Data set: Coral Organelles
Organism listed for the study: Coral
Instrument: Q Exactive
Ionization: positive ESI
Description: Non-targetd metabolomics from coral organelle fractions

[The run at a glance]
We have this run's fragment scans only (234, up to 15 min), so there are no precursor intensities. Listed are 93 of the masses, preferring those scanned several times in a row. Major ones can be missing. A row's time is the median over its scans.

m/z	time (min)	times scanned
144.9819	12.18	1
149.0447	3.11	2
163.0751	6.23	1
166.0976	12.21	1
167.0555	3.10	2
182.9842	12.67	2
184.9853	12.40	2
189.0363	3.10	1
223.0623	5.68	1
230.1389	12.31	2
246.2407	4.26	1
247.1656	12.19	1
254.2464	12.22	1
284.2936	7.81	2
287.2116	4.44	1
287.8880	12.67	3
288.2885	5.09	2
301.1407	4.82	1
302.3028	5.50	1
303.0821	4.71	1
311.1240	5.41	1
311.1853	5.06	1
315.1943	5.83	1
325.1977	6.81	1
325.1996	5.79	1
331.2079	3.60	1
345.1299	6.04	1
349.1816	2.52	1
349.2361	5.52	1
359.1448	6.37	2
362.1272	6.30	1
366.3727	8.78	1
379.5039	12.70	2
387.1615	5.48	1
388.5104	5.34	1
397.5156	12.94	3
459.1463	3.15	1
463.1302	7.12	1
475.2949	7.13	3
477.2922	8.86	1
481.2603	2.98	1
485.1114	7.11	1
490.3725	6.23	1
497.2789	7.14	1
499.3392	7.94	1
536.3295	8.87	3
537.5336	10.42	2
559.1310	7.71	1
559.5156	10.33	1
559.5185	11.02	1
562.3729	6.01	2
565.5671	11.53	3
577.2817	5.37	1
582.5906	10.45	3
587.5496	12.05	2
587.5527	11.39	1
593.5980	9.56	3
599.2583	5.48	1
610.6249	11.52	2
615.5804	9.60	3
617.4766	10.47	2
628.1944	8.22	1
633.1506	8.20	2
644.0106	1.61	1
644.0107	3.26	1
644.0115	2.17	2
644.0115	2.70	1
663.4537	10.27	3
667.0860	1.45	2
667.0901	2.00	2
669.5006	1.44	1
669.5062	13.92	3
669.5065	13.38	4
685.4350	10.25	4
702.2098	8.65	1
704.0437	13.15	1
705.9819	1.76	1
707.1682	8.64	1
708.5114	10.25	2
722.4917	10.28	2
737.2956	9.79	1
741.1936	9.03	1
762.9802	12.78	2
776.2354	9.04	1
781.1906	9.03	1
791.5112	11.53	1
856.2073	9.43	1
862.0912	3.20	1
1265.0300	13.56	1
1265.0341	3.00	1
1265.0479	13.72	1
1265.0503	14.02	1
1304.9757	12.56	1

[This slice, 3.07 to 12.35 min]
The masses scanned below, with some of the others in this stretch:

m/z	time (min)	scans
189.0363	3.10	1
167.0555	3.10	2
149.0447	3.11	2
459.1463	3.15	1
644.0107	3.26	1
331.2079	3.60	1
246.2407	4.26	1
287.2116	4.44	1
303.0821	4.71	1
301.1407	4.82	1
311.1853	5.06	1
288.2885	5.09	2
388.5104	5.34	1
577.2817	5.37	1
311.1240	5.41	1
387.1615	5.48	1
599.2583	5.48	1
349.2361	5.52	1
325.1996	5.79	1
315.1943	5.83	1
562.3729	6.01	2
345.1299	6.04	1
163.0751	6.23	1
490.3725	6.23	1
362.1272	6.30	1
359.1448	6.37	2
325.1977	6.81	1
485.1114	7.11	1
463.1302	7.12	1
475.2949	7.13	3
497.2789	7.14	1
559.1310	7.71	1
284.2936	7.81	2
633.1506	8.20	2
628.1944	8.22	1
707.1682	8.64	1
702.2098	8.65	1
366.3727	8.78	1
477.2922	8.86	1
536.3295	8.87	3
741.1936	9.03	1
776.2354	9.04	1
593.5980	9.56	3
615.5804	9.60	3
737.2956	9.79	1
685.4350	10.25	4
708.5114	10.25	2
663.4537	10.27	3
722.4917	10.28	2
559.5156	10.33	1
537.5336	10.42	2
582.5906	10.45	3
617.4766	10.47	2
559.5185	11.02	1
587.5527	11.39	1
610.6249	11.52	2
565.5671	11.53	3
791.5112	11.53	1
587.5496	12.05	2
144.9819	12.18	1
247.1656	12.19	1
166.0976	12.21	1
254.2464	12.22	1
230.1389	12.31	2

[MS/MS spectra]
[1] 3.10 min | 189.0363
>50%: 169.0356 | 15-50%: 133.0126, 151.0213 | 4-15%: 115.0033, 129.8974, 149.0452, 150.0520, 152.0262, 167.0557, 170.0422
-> Best ion formula, uncertain: C5H10NaO6+. Another ion of the same compound would help confirm this. Some main peaks are unassigned, so the spectrum may be mixed.

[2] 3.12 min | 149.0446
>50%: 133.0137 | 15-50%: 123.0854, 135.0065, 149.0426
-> Best ion formula, uncertain: C5H9O5+.
Candidates for C5H8O5 [M+H]+, with the chance of each: Ribono-1,4-lactone, O=C1OC(CO)C(O)C1O, p=27%; something else, p=73%

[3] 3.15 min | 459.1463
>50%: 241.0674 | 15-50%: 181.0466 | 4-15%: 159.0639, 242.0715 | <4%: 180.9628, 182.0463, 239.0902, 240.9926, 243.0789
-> The ion is C18H28NaO12+.

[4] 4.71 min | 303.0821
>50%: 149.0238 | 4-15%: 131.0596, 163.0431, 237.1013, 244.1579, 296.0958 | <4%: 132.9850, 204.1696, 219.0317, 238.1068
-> Tentative formulas, best first: C11H15N2O8+ 0.12.

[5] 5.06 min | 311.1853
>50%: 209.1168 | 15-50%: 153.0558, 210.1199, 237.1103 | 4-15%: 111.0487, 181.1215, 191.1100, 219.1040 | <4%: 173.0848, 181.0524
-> Best ion formula, uncertain: C17H27O5+. This spectrum alone may not be enough to confirm it.

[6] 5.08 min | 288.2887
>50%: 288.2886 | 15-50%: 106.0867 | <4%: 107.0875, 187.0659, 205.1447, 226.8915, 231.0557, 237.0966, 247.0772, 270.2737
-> Best ion formula, uncertain: C17H38NO2+. This scan alone may not settle the call.

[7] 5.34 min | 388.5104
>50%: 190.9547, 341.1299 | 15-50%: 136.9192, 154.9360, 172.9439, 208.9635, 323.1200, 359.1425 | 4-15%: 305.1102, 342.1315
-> Reads as inorganic or metal-containing ion.

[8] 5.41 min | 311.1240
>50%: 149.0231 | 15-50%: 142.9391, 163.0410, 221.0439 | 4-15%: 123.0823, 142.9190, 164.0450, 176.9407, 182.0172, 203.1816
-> Tentative formulas, best first: C14H19N2O6+ 0.13.

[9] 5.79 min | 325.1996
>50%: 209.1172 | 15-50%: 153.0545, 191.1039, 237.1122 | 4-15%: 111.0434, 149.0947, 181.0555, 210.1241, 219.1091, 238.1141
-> Best ion formula, uncertain: C18H29O5+. This scan alone may not settle the call.

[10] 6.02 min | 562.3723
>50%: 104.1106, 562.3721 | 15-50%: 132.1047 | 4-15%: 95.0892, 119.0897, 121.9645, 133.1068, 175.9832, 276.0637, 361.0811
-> Best ion formula, uncertain: C32H52NO7+. This scan alone may not settle the call. Some main peaks are unassigned, so the spectrum may be mixed.

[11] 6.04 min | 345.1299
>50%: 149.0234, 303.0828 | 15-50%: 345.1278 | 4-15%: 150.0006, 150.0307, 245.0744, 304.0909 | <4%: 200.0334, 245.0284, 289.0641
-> Neutral losses: C3H6 to 303.0828. Tentative formulas, best first: C15H25N2O3S2+ 0.29.

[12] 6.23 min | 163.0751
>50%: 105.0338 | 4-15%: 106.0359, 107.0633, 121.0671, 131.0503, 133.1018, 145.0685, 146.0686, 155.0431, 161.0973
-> The ion is C10H11O2+. This scan alone may not settle the call.
Candidates, with the chance of each: Allyl benzoate, C=CCOC(=O)c1ccccc1 as [M+H]+, p=34%; Benzoylacetone, CC(=O)CC(=O)c1ccccc1 as [M+H]+, p=10%; 3-hydroxypropyl benzoate, O=C(OCCCO)c1ccccc1 as [M+H-H2O]+, p=5%; something else, p=51%

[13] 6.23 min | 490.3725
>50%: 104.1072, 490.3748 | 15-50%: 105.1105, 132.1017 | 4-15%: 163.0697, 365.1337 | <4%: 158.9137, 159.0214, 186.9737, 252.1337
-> [M+H]+ of C26H51NO7; a weak lead is LDGCC 16:0, CCCCCCCCCCCCCCCC(=O)OCC(O)COC(OCC[N+](C)(C)C)C(=O)[O-] or something close to it. This scan alone may not settle the call.

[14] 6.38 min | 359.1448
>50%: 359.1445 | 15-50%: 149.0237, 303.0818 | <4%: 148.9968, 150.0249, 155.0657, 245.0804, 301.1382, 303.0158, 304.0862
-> Neutral losses: C4H8 to 303.0818. Tentative formulas, best first: C15H23N2O8+ 0.20.

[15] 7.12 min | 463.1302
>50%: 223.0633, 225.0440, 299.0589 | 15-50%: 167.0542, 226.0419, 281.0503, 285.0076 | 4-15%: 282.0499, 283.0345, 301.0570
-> No annotation.

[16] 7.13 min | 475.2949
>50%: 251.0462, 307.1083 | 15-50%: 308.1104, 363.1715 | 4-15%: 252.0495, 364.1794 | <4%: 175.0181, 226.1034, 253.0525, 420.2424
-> C28H44O4P+; most likely C28H43O4P as [M+H]+. No structure assigned.

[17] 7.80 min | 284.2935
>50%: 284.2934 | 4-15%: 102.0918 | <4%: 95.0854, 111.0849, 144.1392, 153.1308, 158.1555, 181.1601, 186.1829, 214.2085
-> Small ions: 102.0918 C5H12NO+.

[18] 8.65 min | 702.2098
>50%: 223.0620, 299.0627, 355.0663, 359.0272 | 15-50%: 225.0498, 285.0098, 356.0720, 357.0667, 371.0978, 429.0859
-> Reads as siloxane background ion.

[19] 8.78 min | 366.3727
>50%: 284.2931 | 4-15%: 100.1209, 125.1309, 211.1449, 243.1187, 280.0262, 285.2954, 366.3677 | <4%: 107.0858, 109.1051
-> The ion is C24H48NO+. This scan alone may not settle the call.

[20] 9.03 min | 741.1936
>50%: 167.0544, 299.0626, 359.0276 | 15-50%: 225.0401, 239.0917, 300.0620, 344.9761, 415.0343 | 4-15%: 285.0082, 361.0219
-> Reads as siloxane background ion.

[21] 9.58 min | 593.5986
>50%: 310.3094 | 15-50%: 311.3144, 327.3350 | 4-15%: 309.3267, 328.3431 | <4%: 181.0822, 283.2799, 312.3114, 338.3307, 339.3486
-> Best ion formula, uncertain: C38H77N2O2+. This scan alone may not settle the call.

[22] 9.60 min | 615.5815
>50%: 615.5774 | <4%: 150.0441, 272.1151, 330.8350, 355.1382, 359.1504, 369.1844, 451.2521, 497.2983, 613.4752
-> The ion is C38H76N2NaO2+. Another ion of the same compound would help confirm this.

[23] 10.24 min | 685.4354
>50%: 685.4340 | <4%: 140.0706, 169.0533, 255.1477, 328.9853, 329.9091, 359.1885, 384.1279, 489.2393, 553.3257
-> The ion is C42H63NaO4P+. Another ion of the same compound would help confirm this.

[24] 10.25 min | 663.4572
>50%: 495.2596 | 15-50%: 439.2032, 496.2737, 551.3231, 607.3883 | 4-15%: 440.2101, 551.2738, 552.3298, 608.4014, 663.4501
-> Best ion formula, uncertain: C42H64O4P+. This scan alone may not settle the call.

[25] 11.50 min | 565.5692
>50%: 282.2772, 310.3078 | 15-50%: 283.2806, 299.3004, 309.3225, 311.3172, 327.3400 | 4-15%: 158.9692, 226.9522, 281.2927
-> The ion is C36H73N2O2+. This scan alone may not settle the call.

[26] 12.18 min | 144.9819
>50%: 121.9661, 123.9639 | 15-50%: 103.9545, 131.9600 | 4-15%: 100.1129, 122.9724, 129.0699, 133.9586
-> Reads as inorganic or metal-containing ion.

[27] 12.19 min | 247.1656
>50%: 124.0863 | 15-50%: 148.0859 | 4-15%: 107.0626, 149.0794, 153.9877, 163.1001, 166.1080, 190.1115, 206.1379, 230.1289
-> Best ion formula, uncertain: C11H23N2O4+. This scan alone may not settle the call. Some main peaks are unassigned, so the spectrum may be mixed.

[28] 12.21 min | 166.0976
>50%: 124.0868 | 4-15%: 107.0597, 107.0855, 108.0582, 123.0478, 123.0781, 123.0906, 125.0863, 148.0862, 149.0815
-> Neutral losses: C2H2O to 124.0868, HNCO to 123.0906. C8H12N3O+; most likely C8H11N3O as [M+H]+. No structure assigned.
Candidates for C8H11N3O [M+H]+, with the chance of each: CC(=O)Nc1nc(N)ccc1C (in silico), p=8%; CC(=O)Nc1cc(C)cc(N)n1 (in silico), p=5%; CC(=O)Nc1ccc(C)c(N)n1 (in silico), p=5%; something else, p=82%

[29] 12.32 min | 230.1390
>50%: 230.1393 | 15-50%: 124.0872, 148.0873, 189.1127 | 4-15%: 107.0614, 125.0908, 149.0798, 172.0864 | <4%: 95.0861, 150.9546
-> The ion is C12H16N5+. This scan alone may not settle the call.

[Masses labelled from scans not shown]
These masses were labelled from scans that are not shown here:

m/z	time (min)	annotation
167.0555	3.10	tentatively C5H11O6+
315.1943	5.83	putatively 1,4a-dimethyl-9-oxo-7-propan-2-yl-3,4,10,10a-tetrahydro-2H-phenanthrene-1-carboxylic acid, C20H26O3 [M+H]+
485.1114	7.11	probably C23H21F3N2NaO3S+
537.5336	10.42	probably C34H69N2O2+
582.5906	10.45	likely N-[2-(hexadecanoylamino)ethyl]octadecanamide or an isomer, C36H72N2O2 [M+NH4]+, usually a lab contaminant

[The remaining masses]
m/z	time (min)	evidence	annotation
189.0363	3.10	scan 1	tentatively C5H10NaO6+ (the spectrum may be mixed)
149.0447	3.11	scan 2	tentatively C5H9O5+
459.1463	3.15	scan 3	probably C18H28NaO12+
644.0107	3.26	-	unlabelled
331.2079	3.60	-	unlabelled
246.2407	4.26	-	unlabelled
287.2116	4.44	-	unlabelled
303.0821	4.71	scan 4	unlabelled
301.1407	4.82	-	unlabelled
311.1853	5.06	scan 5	tentatively C17H27O5+
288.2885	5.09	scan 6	tentatively C17H38NO2+
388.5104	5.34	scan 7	probably an inorganic or metal-containing ion
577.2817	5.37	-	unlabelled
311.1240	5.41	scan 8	unlabelled
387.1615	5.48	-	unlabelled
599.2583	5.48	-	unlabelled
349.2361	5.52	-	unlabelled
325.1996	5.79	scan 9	tentatively C18H29O5+
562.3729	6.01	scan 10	tentatively C32H52NO7+ (the spectrum may be mixed)
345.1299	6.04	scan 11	unlabelled
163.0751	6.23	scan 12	probably C10H11O2+
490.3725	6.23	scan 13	tentatively LDGCC 16:0 or an isomer, C26H51NO7 [M+H]+
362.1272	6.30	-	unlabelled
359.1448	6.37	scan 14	unlabelled
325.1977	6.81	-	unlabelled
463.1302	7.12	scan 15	unlabelled
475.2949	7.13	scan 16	probably C28H43O4P [M+H]+
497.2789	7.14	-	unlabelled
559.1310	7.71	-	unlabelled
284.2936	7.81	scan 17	unlabelled
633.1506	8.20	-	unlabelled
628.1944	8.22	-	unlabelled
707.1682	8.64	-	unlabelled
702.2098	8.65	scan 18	probably a siloxane background ion
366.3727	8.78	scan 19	probably C24H48NO+
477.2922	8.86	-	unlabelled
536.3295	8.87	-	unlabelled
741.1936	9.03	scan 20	probably a siloxane background ion
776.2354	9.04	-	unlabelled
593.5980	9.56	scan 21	tentatively C38H77N2O2+
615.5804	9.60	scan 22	probably C38H76N2NaO2+
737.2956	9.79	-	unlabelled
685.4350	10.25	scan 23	probably C42H63NaO4P+
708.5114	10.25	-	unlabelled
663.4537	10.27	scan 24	tentatively C42H64O4P+
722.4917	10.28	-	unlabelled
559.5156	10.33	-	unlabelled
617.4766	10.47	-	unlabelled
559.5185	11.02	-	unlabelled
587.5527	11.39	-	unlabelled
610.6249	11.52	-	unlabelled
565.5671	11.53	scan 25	probably C36H73N2O2+
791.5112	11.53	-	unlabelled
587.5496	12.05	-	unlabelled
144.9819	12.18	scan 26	probably an inorganic or metal-containing ion
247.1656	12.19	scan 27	tentatively C11H23N2O4+ (the spectrum may be mixed)
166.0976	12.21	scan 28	probably C8H11N3O [M+H]+
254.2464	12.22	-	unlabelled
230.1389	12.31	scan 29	probably C12H16N5+